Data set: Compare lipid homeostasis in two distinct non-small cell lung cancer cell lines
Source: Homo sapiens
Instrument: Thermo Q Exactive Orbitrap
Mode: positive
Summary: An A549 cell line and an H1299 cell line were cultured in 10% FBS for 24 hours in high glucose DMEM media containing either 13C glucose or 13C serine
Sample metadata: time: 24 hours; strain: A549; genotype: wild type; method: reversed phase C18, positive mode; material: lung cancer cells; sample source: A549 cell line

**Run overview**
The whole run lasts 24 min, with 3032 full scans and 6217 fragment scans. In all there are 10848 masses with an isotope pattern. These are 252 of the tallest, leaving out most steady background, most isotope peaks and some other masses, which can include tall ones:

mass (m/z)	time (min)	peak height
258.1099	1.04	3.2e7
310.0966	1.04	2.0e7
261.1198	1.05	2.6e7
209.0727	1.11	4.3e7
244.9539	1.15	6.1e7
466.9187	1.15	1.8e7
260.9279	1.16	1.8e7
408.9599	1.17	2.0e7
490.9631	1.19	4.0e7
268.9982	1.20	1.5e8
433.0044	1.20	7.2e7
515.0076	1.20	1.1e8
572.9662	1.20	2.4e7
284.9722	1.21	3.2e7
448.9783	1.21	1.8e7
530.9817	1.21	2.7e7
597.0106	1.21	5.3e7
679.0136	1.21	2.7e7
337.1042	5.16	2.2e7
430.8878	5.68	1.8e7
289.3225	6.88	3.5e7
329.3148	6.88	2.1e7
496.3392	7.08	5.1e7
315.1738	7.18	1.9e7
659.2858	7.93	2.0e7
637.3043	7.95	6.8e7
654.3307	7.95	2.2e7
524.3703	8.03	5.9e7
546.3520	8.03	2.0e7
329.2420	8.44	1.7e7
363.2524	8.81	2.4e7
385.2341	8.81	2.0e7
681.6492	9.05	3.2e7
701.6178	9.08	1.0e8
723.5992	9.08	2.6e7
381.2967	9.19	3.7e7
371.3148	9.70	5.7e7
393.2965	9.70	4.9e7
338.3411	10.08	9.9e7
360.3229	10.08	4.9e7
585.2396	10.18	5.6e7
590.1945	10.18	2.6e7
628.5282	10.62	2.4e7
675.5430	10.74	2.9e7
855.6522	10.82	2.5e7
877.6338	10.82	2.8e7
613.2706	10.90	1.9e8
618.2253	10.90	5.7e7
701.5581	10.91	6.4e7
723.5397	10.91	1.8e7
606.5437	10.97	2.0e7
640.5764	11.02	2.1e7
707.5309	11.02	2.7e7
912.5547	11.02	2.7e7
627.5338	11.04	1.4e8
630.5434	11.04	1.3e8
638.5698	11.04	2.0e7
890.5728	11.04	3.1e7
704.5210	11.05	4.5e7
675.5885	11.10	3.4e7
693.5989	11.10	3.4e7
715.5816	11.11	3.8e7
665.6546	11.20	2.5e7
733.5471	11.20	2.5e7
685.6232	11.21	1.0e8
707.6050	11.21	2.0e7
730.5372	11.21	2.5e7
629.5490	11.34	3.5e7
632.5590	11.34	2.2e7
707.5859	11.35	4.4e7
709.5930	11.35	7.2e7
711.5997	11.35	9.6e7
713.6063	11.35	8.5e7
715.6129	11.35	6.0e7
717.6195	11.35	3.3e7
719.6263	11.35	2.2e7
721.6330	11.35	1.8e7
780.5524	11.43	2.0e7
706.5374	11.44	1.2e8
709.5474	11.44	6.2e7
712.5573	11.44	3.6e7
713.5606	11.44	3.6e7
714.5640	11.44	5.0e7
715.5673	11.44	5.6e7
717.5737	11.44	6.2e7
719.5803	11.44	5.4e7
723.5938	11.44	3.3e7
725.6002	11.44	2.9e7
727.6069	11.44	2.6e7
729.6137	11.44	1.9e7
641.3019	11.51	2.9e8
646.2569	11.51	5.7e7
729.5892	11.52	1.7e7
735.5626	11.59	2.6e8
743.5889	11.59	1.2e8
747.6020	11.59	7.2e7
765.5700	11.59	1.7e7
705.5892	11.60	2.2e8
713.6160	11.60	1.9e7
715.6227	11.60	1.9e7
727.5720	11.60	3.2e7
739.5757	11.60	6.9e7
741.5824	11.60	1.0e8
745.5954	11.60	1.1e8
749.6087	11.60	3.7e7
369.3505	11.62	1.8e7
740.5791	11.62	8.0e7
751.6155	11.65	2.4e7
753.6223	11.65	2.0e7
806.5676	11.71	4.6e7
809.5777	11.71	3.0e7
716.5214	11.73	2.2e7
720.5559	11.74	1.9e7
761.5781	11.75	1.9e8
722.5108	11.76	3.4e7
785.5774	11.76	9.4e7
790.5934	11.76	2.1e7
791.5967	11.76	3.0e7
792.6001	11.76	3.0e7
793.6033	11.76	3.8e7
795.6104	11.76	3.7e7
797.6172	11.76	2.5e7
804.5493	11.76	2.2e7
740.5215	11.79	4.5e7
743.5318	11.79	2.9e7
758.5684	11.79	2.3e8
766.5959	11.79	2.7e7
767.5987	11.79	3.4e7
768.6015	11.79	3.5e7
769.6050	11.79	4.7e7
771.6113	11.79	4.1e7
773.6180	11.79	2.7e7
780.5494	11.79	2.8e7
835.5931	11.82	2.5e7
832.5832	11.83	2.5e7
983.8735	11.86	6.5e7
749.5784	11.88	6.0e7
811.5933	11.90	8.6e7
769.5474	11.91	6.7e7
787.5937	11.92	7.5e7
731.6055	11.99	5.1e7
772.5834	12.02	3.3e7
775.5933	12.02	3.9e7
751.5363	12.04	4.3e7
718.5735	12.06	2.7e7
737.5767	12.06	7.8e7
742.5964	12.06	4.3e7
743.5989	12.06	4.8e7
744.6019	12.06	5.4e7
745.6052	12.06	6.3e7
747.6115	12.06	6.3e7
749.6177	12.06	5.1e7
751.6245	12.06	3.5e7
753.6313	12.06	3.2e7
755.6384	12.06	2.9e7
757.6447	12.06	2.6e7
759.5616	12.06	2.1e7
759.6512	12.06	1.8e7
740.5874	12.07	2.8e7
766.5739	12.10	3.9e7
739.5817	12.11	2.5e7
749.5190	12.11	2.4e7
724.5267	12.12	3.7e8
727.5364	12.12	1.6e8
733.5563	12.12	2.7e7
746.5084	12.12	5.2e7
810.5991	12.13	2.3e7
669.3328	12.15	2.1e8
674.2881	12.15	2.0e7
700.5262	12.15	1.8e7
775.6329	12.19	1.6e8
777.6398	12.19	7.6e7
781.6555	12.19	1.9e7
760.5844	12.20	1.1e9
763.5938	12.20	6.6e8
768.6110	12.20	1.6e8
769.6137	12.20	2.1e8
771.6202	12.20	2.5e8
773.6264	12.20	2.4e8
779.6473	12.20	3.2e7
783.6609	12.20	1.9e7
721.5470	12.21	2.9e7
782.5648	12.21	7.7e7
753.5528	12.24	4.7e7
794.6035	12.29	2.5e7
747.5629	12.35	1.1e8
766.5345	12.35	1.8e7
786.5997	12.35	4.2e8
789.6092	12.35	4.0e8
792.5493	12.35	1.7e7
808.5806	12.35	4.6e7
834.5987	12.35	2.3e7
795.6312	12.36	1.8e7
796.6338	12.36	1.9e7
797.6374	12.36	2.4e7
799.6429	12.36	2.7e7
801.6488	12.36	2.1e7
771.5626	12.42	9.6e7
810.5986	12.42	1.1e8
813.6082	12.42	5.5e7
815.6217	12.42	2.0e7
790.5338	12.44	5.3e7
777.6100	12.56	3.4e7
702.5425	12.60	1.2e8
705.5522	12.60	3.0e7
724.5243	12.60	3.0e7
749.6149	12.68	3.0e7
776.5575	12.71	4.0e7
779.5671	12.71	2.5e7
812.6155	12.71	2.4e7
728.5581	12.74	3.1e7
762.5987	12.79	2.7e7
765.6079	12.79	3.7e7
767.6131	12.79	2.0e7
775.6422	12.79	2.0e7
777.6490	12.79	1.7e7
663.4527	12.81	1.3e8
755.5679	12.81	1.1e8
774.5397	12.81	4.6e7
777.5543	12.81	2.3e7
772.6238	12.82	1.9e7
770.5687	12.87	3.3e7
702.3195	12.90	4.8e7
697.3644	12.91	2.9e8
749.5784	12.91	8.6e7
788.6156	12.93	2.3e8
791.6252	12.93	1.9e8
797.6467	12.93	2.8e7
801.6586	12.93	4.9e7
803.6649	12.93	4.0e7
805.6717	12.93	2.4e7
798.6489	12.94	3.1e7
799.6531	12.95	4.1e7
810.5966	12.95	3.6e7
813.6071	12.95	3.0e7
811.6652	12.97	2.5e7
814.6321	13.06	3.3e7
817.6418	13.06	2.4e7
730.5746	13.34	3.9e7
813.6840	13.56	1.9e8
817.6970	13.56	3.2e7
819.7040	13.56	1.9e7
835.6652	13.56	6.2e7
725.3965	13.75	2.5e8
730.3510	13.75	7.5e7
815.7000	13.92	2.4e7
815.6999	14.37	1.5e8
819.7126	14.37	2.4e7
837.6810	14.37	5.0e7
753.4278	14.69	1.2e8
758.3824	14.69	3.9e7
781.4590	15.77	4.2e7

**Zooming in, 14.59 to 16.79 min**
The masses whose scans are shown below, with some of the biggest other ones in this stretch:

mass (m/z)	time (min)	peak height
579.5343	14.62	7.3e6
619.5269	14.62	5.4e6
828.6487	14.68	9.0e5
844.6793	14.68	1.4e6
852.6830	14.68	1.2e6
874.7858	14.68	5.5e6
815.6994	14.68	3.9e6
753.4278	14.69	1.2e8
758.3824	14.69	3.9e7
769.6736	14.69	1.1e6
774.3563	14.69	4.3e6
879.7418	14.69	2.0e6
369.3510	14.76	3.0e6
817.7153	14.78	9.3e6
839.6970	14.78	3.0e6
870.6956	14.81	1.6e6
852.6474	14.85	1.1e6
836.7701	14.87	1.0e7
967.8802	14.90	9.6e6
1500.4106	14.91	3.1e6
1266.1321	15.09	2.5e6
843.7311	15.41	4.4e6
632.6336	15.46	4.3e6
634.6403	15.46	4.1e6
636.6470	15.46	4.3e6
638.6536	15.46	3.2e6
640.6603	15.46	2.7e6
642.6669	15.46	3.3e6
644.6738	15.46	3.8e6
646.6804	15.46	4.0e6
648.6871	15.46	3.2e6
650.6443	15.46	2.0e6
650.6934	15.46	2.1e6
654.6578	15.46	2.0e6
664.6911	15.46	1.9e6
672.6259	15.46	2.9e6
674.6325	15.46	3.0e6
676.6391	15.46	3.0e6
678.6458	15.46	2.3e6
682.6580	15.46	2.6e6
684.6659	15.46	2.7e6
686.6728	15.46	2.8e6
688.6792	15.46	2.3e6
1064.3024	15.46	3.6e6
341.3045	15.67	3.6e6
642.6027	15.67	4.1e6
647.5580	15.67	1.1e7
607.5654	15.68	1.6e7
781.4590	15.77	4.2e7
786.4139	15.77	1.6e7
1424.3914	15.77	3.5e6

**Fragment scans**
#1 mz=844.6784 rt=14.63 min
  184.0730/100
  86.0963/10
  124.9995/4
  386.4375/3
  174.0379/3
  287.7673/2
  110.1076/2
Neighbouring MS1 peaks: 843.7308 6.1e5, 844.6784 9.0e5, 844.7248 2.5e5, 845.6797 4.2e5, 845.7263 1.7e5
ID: phosphatidylcholine; PC 40:1; C48H94NO8P; [M+H]+.
Annotated peaks:
184.0730 C5H15NO4P+
86.0963 C5H12N+

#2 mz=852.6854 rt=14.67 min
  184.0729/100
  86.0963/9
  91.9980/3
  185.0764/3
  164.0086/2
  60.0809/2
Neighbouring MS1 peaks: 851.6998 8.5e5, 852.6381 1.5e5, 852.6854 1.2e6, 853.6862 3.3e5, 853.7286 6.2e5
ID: [M+H]+ of PC O-42:4, C50H94NO7P (rule-based lipid annotation).
Annotated peaks:
184.0729 C5H15NO4P+
86.0963 C5H12N+

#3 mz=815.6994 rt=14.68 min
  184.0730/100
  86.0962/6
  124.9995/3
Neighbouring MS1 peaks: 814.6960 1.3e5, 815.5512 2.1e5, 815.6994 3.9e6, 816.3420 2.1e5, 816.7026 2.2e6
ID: SM 42:1;O2, C47H95N2O6P, [M+H]+; sphingomyelin by its class-specific fragments.
Annotated peaks:
184.0730 C5H15NO4P+
86.0962 C5H12N+

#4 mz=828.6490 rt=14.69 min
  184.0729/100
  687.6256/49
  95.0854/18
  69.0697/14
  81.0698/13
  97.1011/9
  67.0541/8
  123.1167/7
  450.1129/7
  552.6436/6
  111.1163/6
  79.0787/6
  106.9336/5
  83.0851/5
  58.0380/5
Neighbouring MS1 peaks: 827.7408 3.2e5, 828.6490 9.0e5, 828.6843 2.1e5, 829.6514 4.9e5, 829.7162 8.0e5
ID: Ion formula C47H91NO8P+; adduct and structure open. Estimated probability 0.99. Likely class: Glycerophospholipids.
Annotated peaks:
687.6256 C45H83O4+
184.0729 C5H15NO4P+
123.1167 C9H15+
111.1163 C8H15+
97.1011 C7H13+
95.0854 C7H11+
83.0851 C6H11+
81.0698 C6H9+
69.0697 C5H9+
67.0541 C5H7+

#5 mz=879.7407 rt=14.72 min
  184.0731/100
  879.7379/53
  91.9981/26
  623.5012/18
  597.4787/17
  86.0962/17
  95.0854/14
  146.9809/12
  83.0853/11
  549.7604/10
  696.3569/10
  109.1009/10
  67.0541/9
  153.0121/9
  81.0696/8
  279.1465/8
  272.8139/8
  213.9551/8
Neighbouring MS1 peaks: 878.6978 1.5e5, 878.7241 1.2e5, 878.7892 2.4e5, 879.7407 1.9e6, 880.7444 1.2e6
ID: By mass alone: 109.1009 C8H13+, 95.0854 C7H11+, 86.0962 C5H12N+, 83.0853 C6H11+, 81.0696 C6H9+, 67.0541 C5H7+.

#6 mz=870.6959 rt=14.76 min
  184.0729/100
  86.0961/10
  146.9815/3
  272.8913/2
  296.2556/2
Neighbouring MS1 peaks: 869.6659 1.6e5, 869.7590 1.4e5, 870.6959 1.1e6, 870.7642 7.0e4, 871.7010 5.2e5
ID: Ion C50H97NO8P+, likely [M+H]+ of C50H96NO8P; structure open. Estimated probability 0.96.
Annotated peaks:
184.0729 C5H15NO4P+
86.0961 C5H12N+

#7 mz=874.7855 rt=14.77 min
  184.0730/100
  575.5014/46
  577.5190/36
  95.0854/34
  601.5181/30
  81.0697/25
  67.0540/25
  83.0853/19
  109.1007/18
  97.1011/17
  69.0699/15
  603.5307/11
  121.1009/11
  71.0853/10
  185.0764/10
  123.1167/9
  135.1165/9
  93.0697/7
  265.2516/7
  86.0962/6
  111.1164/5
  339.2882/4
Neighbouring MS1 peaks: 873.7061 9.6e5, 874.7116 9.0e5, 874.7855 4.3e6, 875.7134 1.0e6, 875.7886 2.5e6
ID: Lipid: TG 52:3 (C55H100O6, [M+NH4]+).
Annotated peaks:
603.5307 C39H71O4+
601.5181 C39H69O4+
577.5190 C37H69O4+
575.5014 C37H67O4+
339.2882 C21H39O3+
265.2516 C18H33O+
135.1165 C10H15+
123.1167 C9H15+
121.1009 C9H13+
111.1164 C8H15+
109.1007 C8H13+
97.1011 C7H13+
95.0854 C7H11+
93.0697 C7H9+
83.0853 C6H11+
81.0697 C6H9+
71.0853 C5H11+
69.0699 C5H9+
67.0540 C5H7+

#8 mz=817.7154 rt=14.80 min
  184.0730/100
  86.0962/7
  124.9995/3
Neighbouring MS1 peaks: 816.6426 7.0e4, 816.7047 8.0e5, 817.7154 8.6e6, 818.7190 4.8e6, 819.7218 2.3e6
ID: [M+H]+ of SM 42:0;O2, C47H97N2O6P (rule-based lipid annotation).
Annotated peaks:
184.0730 C5H15NO4P+
86.0962 C5H12N+

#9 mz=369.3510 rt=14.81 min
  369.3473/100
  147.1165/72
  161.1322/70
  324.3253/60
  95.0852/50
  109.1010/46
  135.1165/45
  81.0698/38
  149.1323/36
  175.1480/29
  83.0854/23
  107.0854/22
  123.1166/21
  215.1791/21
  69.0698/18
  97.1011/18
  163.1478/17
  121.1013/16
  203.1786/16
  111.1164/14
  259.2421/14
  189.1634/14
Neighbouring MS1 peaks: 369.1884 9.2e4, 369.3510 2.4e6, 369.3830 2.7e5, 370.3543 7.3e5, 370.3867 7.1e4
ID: By mass alone: 163.1478 C12H19+, 161.1322 C12H17+, 149.1323 C11H17+, 147.1165 C11H15+, 135.1165 C10H15+, 123.1166 C9H15+, 121.1013 C9H13+, 111.1164 C8H15+, 109.1010 C8H13+, 107.0854 C8H11+, 97.1011 C7H13+, 95.0852 C7H11+, 83.0854 C6H11+, 81.0698 C6H9+, 69.0698 C5H9+.

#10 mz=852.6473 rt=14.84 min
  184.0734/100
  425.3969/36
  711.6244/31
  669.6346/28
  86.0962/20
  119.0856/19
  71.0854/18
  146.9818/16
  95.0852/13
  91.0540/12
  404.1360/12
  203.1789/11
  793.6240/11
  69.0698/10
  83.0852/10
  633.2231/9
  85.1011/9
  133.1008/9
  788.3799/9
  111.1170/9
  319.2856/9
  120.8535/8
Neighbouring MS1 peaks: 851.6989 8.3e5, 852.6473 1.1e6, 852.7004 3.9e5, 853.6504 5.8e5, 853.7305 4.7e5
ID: Tentative composition C49H91NO8P+. Estimated probability 0.75.
Annotated peaks:
711.6244 C47H83O4+
669.6346 C42H85O5+
425.3969 C27H53O3+
203.1789 C15H23+
184.0734 C5H15NO4P+
133.1008 C10H13+
119.0856 C9H11+
111.1170 C8H15+
95.0852 C7H11+
91.0540 C7H7+
86.0962 C5H12N+
85.1011 C6H13+
83.0852 C6H11+
71.0854 C5H11+
69.0698 C5H9+

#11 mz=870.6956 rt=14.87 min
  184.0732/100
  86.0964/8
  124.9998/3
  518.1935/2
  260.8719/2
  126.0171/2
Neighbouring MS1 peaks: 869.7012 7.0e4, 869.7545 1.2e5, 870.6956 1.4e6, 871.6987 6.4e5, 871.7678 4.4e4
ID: Fragments are those of a phosphatidylcholine. Mass fits PC 42:2, C50H96NO8P, as [M+H]+. Only the total of carbons and double bonds is known.
Annotated peaks:
184.0732 C5H15NO4P+
86.0964 C5H12N+

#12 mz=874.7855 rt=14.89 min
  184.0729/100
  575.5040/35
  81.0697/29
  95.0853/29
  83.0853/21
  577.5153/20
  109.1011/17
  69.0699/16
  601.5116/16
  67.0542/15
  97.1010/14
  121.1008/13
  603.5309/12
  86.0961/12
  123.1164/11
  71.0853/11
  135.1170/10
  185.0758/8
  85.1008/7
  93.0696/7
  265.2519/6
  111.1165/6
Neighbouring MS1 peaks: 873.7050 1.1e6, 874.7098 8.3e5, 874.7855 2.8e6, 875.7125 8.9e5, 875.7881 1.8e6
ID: Level 4: C55H104NO6+.
Annotated peaks:
603.5309 C39H71O4+
577.5153 C37H69O4+
575.5040 C37H67O4+
265.2519 C18H33O+
135.1170 C10H15+
123.1164 C9H15+
121.1008 C9H13+
111.1165 C8H15+
109.1011 C8H13+
97.1010 C7H13+
95.0853 C7H11+
93.0696 C7H9+
86.0961 C5H12N+
85.1008 C6H13+
83.0853 C6H11+
81.0697 C6H9+
71.0853 C5H11+
69.0699 C5H9+
67.0542 C5H7+

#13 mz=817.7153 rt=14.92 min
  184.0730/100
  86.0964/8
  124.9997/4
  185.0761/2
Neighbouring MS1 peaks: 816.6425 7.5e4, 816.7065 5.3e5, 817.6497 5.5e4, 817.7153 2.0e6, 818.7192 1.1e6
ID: [M+H]+ of SM 42:0;O2, C47H97N2O6P (rule-based lipid annotation). Sum composition; the individual chains are not resolved.
Annotated peaks:
184.0730 C5H15NO4P+
86.0964 C5H12N+

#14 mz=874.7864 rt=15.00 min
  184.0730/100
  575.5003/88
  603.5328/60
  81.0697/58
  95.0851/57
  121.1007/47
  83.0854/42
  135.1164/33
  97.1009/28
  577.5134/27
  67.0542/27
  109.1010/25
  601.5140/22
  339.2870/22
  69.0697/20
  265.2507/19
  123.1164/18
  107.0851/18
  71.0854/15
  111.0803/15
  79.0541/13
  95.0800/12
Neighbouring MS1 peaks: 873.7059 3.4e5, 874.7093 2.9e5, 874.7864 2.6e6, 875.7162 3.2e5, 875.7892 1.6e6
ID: Level 3: TG 52:3 | C55H100O6 | [M+NH4]+. Sum composition; the individual chains are not resolved.
Annotated peaks:
603.5328 C39H71O4+
575.5003 C37H67O4+
135.1164 C10H15+
123.1164 C9H15+
121.1007 C9H13+
111.0803 C7H11O+
109.1010 C8H13+
107.0851 C8H11+
97.1009 C7H13+
95.0851 C7H11+
83.0854 C6H11+
81.0697 C6H9+
79.0541 C6H7+
71.0854 C5H11+
69.0697 C5H9+
67.0542 C5H7+

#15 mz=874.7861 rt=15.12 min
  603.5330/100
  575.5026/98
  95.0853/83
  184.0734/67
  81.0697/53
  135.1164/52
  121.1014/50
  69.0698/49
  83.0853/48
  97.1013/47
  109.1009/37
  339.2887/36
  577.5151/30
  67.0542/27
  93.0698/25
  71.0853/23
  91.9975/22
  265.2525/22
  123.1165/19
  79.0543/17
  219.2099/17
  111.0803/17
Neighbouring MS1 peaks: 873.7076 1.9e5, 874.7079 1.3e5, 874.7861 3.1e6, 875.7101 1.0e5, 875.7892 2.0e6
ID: The ion is best explained as C55H104NO6+.
Annotated peaks:
603.5330 C39H71O4+
575.5026 C37H67O4+
339.2887 C21H39O3+
265.2525 C18H33O+
219.2099 C16H27+
135.1164 C10H15+
123.1165 C9H15+
121.1014 C9H13+
111.0803 C7H11O+
109.1009 C8H13+
97.1013 C7H13+
95.0853 C7H11+
93.0698 C7H9+
91.9975 CH2NO4+
83.0853 C6H11+
81.0697 C6H9+
79.0543 C6H7+
71.0853 C5H11+
69.0698 C5H9+
67.0542 C5H7+

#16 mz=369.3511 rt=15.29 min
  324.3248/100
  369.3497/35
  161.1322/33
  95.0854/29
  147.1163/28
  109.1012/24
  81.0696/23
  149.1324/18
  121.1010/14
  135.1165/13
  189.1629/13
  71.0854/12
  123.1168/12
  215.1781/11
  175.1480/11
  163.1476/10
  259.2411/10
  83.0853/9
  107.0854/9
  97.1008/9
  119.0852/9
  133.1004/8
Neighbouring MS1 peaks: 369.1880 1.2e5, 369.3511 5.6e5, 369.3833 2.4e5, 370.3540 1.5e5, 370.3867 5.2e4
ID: Ion formula C27H45+; adduct and structure open. Estimated probability 1.00.
Ranked candidates:
Cholesterol, CC(C)CCCC(C)C1CCC2C3CC=C4CC(O)CCC4(C)C3CCC12C as [M+H-H2O]+: 0.29
5-beta-cholestan-3-beta,6-beta-diol, CC(C)CCCC(C)C1CCC2C3CC(O)C4CC(O)CCC4(C)C3CCC12C as [M+H-2H2O]+: 0.10
CC(C)CCCC(C)C1CCC2C3CCC4CC(O)CC(O)C4(C)C3CCC12C as [M+H-2H2O]+: 0.05
5beta-cholestane-3alpha,7alpha-diol, CC(C)CCCC(C)C1CCC2C3C(O)CC4CC(O)CCC4(C)C3CCC12C as [M+H-2H2O]+: 0.04
5alpha-Hydroxycholesterol, CC(C)CCCC(C)C1CCC2C3CCC4(O)CC(O)CCC4(C)C3CCC12C as [M+H-2H2O]+: 0.03
not listed: 0.49
Annotated peaks:
369.3497 C27H45+ precursor
259.2411 C19H31+
215.1781 C16H23+
189.1629 C14H21+
175.1480 C13H19+
163.1476 C12H19+
161.1322 C12H17+
149.1324 C11H17+
147.1163 C11H15+
135.1165 C10H15+
133.1004 C10H13+
123.1168 C9H15+
121.1010 C9H13+
119.0852 C9H11+
109.1012 C8H13+
107.0854 C8H11+
97.1008 C7H13+
95.0854 C7H11+
83.0853 C6H11+
81.0696 C6H9+
71.0854 C5H11+

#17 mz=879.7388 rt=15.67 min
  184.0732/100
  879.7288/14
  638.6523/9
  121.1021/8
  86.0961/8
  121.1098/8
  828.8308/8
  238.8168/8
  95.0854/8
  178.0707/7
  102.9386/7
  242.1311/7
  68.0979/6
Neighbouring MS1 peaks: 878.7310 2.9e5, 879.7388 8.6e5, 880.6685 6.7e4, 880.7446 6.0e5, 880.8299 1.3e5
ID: This mass peaks at the same time as that of scan 7, and together they fit one molecule, C55H100O6, as [M+NH4]+ there and [M+Na]+ here. From this scan alone: By mass alone: 95.0854 C7H11+, 86.0961 C5H12N+.

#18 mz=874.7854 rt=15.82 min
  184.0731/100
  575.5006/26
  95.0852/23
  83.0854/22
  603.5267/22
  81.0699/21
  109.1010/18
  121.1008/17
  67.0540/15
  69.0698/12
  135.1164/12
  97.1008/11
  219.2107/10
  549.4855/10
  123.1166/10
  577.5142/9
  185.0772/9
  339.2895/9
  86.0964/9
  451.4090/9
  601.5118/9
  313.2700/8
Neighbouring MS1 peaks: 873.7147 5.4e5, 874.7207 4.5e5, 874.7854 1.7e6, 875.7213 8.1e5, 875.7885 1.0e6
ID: By mass alone: 135.1164 C10H15+, 123.1166 C9H15+, 121.1008 C9H13+, 109.1010 C8H13+, 97.1008 C7H13+, 95.0852 C7H11+, 86.0964 C5H12N+, 83.0854 C6H11+, 81.0699 C6H9+, 69.0698 C5H9+, 67.0540 C5H7+.

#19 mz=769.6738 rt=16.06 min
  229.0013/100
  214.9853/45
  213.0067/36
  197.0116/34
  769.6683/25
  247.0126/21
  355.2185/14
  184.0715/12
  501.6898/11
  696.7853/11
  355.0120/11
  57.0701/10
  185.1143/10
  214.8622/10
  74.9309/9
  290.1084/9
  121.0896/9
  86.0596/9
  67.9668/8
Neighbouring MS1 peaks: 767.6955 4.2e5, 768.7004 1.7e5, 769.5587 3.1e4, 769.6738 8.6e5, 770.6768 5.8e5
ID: By mass alone: 86.0596 C4H8NO+, 57.0701 C4H9+.

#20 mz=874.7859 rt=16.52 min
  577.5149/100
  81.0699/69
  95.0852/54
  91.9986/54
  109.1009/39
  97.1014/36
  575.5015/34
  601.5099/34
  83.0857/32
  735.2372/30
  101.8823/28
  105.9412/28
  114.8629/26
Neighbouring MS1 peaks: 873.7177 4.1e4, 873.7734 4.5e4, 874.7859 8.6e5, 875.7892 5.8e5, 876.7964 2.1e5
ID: Ion formula C55H104NO6+; adduct and structure open. Estimated probability 1.00.
Annotated peaks:
575.5015 C37H67O4+
109.1009 C8H13+
97.1014 C7H13+
95.0852 C7H11+
83.0857 C6H11+
81.0699 C6H9+

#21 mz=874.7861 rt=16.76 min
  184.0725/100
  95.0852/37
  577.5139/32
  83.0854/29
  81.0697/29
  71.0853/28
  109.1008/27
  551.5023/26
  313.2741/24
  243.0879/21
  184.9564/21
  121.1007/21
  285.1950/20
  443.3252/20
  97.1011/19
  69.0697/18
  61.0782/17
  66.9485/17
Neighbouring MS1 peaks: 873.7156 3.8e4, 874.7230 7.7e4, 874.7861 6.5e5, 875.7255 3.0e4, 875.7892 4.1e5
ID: By mass alone: 121.1007 C9H13+, 109.1008 C8H13+, 97.1011 C7H13+, 95.0852 C7H11+, 83.0854 C6H11+, 81.0697 C6H9+, 71.0853 C5H11+, 69.0697 C5H9+.

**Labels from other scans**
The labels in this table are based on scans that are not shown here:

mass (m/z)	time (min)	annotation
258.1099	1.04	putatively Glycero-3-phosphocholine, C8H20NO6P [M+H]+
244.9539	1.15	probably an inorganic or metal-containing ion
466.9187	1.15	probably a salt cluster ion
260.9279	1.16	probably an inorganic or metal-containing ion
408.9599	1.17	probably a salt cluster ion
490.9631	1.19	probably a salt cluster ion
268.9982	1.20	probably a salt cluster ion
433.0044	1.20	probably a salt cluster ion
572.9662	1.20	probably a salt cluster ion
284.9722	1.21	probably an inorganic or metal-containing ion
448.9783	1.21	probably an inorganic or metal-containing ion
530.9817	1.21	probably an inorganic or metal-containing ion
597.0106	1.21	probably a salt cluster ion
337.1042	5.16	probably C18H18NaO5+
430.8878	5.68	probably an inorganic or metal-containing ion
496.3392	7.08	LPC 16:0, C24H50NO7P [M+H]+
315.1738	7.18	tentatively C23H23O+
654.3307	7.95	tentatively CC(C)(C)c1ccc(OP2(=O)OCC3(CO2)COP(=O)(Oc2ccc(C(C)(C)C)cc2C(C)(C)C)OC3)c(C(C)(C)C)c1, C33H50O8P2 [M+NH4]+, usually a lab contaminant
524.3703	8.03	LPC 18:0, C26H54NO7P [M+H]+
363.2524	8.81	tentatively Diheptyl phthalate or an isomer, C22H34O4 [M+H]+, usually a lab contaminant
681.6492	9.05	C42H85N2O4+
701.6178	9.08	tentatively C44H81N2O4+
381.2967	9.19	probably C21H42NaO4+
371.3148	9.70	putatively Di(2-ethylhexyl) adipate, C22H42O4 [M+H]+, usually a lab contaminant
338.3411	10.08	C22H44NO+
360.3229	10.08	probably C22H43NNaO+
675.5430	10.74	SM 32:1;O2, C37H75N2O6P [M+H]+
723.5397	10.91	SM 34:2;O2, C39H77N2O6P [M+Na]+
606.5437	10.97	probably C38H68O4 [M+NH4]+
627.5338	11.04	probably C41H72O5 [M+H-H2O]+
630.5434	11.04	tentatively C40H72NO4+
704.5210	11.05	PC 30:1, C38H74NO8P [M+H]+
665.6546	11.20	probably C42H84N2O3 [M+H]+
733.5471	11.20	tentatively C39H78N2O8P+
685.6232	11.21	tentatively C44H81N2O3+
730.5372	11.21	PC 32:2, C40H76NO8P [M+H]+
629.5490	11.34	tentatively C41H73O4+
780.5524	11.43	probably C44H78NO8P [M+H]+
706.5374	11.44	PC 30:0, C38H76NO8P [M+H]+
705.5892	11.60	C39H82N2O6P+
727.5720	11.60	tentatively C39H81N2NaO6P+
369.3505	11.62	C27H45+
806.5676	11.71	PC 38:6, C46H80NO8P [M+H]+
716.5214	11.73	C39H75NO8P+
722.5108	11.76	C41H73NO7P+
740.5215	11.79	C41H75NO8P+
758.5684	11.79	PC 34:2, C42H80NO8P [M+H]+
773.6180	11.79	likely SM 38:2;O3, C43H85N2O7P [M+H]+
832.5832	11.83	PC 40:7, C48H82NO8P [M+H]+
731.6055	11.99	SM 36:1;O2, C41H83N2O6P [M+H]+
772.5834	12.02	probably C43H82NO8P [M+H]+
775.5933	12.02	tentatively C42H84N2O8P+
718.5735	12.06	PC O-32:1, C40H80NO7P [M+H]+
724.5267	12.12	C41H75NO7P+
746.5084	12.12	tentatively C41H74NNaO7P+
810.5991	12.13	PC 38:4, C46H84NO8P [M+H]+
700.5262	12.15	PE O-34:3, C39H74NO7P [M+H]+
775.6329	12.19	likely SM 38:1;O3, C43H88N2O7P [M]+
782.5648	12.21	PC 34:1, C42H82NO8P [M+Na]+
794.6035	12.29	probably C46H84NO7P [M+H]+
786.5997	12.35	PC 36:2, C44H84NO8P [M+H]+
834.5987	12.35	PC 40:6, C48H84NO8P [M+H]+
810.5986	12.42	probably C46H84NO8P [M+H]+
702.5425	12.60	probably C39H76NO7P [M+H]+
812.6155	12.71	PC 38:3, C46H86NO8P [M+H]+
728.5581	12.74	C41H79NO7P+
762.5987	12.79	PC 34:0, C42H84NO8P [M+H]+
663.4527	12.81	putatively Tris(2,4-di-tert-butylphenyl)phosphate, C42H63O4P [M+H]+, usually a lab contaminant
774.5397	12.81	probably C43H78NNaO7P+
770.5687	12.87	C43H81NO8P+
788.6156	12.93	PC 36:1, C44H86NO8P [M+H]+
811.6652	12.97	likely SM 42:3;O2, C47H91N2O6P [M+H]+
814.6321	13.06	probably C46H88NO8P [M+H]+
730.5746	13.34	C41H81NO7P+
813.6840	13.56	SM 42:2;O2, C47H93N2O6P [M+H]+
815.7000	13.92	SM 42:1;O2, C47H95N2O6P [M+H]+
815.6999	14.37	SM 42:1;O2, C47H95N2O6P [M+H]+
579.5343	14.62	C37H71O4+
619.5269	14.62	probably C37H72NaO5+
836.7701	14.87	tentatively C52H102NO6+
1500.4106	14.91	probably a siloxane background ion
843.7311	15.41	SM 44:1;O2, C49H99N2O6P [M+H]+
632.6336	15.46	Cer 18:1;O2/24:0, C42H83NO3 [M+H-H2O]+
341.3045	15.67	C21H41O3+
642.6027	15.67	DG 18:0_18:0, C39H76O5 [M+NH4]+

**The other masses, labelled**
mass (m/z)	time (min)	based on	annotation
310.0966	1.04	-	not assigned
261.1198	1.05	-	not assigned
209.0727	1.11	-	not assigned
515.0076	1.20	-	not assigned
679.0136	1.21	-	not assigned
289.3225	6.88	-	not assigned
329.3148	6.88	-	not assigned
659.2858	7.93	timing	probably [M+Na]+ of the molecule that gives 654.3307 (C33H50O8P2), usually a lab contaminant
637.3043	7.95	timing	probably [M+H]+ of the molecule that gives 654.3307 (C33H50O8P2), usually a lab contaminant
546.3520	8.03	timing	probably [M+Na]+ of the molecule that gives 524.3703 (LPC 18:0)
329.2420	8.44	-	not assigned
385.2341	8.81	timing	probably [M+Na]+ of the molecule that gives 363.2524 (tentatively Diheptyl phthalate or an isomer), usually a lab contaminant
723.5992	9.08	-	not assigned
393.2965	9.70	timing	probably [M+Na]+ of the molecule that gives 371.3148 (putatively Di(2-ethylhexyl) adipate), usually a lab contaminant
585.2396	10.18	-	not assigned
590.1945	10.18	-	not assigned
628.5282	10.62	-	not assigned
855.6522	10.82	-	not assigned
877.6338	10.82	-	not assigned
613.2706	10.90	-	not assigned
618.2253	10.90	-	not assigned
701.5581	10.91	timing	probably [M+H]+ of the molecule that gives 723.5397 (SM 34:2;O2)
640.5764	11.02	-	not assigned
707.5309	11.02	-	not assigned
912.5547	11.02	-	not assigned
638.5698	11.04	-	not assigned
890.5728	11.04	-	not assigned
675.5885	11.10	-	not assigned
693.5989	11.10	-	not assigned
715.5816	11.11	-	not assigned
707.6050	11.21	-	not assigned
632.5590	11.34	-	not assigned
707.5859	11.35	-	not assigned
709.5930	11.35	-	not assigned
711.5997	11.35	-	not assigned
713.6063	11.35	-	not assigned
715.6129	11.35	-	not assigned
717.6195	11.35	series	likely an ethoxylated polymer, in a series with steps of C2H4O
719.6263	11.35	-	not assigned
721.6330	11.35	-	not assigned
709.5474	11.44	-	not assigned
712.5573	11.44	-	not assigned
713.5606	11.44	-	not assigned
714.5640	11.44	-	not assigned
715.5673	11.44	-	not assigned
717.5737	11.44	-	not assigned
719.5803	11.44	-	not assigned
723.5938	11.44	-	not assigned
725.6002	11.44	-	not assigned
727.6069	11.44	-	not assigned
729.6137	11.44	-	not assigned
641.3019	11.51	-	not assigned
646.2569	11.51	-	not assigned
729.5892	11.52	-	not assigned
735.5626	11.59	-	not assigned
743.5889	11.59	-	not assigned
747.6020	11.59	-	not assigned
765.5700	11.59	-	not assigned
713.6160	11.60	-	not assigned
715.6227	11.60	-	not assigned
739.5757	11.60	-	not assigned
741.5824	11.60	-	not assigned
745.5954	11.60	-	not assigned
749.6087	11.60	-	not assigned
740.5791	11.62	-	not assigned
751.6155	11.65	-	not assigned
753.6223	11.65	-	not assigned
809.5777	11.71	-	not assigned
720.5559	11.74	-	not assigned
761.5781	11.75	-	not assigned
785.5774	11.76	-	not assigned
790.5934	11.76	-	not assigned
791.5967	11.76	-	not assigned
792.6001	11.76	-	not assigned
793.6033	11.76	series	likely an ethoxylated polymer, in a series with steps of C2H4O
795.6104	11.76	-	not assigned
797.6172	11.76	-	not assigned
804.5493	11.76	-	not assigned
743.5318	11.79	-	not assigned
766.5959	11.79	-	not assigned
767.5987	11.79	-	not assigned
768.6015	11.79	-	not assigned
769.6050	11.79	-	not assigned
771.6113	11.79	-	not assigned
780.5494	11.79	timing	probably [M+Na]+ of the molecule that gives 758.5684 (PC 34:2)
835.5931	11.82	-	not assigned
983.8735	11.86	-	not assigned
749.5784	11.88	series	likely an ethoxylated polymer, in a series with steps of C2H4O
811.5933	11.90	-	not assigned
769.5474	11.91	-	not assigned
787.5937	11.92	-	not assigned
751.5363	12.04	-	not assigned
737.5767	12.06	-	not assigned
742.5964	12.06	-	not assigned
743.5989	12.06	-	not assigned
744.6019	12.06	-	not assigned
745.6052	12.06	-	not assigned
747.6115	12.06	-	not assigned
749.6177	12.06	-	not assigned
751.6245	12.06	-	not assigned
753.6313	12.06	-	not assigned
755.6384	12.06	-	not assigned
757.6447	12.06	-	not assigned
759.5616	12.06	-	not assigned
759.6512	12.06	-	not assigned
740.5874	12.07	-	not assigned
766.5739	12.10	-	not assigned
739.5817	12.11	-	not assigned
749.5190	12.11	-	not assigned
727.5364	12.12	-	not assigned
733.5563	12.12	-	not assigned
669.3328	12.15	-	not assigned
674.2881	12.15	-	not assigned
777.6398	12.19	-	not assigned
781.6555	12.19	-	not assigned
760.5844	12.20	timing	probably [M+H]+ of the molecule that gives 782.5648 (PC 34:1)
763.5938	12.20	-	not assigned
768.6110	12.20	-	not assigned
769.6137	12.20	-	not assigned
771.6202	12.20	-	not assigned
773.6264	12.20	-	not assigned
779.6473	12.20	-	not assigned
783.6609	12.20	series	likely an ethoxylated polymer, in a series with steps of C2H4O
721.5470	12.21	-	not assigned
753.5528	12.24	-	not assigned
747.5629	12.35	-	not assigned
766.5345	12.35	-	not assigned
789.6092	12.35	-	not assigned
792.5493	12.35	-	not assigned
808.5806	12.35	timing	probably [M+Na]+ of the molecule that gives 786.5997 (PC 36:2)
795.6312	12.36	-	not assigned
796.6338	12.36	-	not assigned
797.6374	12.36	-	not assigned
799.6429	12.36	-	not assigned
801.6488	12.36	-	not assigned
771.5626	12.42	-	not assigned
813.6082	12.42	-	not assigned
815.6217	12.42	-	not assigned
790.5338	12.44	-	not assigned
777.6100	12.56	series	likely an ethoxylated polymer, in a series with steps of C2H4O
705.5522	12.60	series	likely an ethoxylated polymer, in a series with steps of C2H4O
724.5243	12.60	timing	probably [M+Na]+ of the molecule that gives 702.5425 (C39H76NO7P)
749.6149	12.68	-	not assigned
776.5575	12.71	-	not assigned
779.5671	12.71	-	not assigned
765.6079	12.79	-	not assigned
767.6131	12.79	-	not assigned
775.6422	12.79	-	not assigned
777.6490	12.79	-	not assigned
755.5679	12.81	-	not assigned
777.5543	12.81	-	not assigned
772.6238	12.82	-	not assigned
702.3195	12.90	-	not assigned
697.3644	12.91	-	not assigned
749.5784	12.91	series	likely an ethoxylated polymer, in a series with steps of C2H4O
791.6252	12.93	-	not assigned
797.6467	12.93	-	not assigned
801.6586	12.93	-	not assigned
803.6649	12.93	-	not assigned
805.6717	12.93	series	likely an ethoxylated polymer, in a series with steps of C2H4O
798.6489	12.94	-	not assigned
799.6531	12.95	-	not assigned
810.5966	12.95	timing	probably [M+Na]+ of the molecule that gives 788.6156 (PC 36:1)
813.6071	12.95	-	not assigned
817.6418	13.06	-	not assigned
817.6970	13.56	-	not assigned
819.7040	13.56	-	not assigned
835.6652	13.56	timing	probably [M+Na]+ of the molecule that gives 813.6840 (SM 42:2;O2)
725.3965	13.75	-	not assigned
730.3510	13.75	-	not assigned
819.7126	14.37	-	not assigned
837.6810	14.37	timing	probably [M+Na]+ of the molecule that gives 815.6999 (SM 42:1;O2)
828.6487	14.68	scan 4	C47H91NO8P+
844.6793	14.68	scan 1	PC 40:1, C48H94NO8P [M+H]+
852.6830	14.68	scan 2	PC O-42:4, C50H94NO7P [M+H]+
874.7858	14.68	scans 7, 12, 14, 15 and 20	TG 52:3, C55H100O6 [M+NH4]+
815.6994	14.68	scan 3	SM 42:1;O2, C47H95N2O6P [M+H]+
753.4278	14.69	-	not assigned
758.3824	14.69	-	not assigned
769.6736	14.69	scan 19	not assigned
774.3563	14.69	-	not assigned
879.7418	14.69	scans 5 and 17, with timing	probably [M+Na]+ of the molecule that gives 874.7858 (TG 52:3)
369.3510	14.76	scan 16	C27H45+
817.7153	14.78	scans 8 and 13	SM 42:0;O2, C47H97N2O6P [M+H]+
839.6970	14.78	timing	probably [M+Na]+ of the molecule that gives 817.7153 (SM 42:0;O2)
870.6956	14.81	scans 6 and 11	PC 42:2, C50H96NO8P [M+H]+
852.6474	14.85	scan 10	tentatively C49H91NO8P+
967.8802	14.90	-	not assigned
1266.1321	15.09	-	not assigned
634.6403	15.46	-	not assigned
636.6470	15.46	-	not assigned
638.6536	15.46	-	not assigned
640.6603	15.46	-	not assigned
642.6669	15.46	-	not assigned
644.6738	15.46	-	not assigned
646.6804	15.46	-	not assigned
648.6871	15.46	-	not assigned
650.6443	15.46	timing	probably [M+H]+ of the molecule that gives 632.6336 (Cer 18:1;O2/24:0)
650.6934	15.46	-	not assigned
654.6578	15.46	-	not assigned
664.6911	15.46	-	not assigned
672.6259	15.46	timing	probably [M+Na]+ of the molecule that gives 632.6336 (Cer 18:1;O2/24:0)
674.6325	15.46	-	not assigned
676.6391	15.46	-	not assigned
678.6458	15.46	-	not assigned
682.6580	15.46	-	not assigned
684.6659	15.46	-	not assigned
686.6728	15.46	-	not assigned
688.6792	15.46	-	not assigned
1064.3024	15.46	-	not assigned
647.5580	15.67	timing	probably [M+Na]+ of the molecule that gives 642.6027 (DG 18:0_18:0)
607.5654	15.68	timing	probably [M+H-H2O]+ of the molecule that gives 642.6027 (DG 18:0_18:0)
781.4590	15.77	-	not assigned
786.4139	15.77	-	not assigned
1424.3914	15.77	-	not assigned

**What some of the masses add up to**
- At 7.95 min, 3 masses probably come from one molecule, tentatively CC(C)(C)c1ccc(OP2(=O)OCC3(CO2)COP(=O)(Oc2ccc(C(C)(C)C)cc2C(C)(C)C)OC3)c(C(C)(C)C)c1 (C33H50O8P2), usually a lab contaminant: 654.3307 [M+NH4]+, 637.3043 [M+H]+ and 659.2858 [M+Na]+.
- At 8.03 min, 2 masses probably come from one molecule, LPC 18:0 (C26H54NO7P): 524.3703 [M+H]+ and 546.3520 [M+Na]+.
- At 8.81 min, 2 masses probably come from one molecule, tentatively Diheptyl phthalate or an isomer (C22H34O4), usually a lab contaminant: 363.2524 [M+H]+ and 385.2341 [M+Na]+.
- At 9.70 min, 2 masses probably come from one molecule, putatively Di(2-ethylhexyl) adipate (C22H42O4), usually a lab contaminant: 371.3148 [M+H]+ and 393.2965 [M+Na]+.
- At 10.91 min, 2 masses probably come from one molecule, SM 34:2;O2 (C39H77N2O6P): 723.5397 [M+Na]+ and 701.5581 [M+H]+.
- At 11.79 min, 2 masses probably come from one molecule, PC 34:2 (C42H80NO8P): 758.5684 [M+H]+ and 780.5494 [M+Na]+.
- At 12.21 min, 2 masses probably come from one molecule, PC 34:1 (C42H82NO8P): 782.5648 [M+Na]+ and 760.5844 [M+H]+.
- At 12.35 min, 2 masses probably come from one molecule, PC 36:2 (C44H84NO8P): 786.5997 [M+H]+ and 808.5806 [M+Na]+.
- At 12.60 min, 2 masses probably come from one molecule, C39H76NO7P: 702.5425 [M+H]+ and 724.5243 [M+Na]+.
- At 12.93 min, 2 masses probably come from one molecule, PC 36:1 (C44H86NO8P): 788.6156 [M+H]+ and 810.5966 [M+Na]+.
- At 13.56 min, 2 masses probably come from one molecule, SM 42:2;O2 (C47H93N2O6P): 813.6840 [M+H]+ and 835.6652 [M+Na]+.
- At 14.37 min, 2 masses probably come from one molecule, SM 42:1;O2 (C47H95N2O6P): 815.6999 [M+H]+ and 837.6810 [M+Na]+.
- At 14.68 min, 2 masses probably come from one molecule, TG 52:3 (C55H100O6): 874.7858 [M+NH4]+ and 879.7418 [M+Na]+.
- At 14.78 min, 2 masses probably come from one molecule, SM 42:0;O2 (C47H97N2O6P): 817.7153 [M+H]+ and 839.6970 [M+Na]+.
- At 15.46 min, 3 masses probably come from one molecule, Cer 18:1;O2/24:0 (C42H83NO3): 632.6336 [M+H-H2O]+, 650.6443 [M+H]+ and 672.6259 [M+Na]+.
- At 15.67 min, 3 masses probably come from one molecule, DG 18:0_18:0 (C39H76O5): 642.6027 [M+NH4]+, 647.5580 [M+Na]+ and 607.5654 [M+H-H2O]+.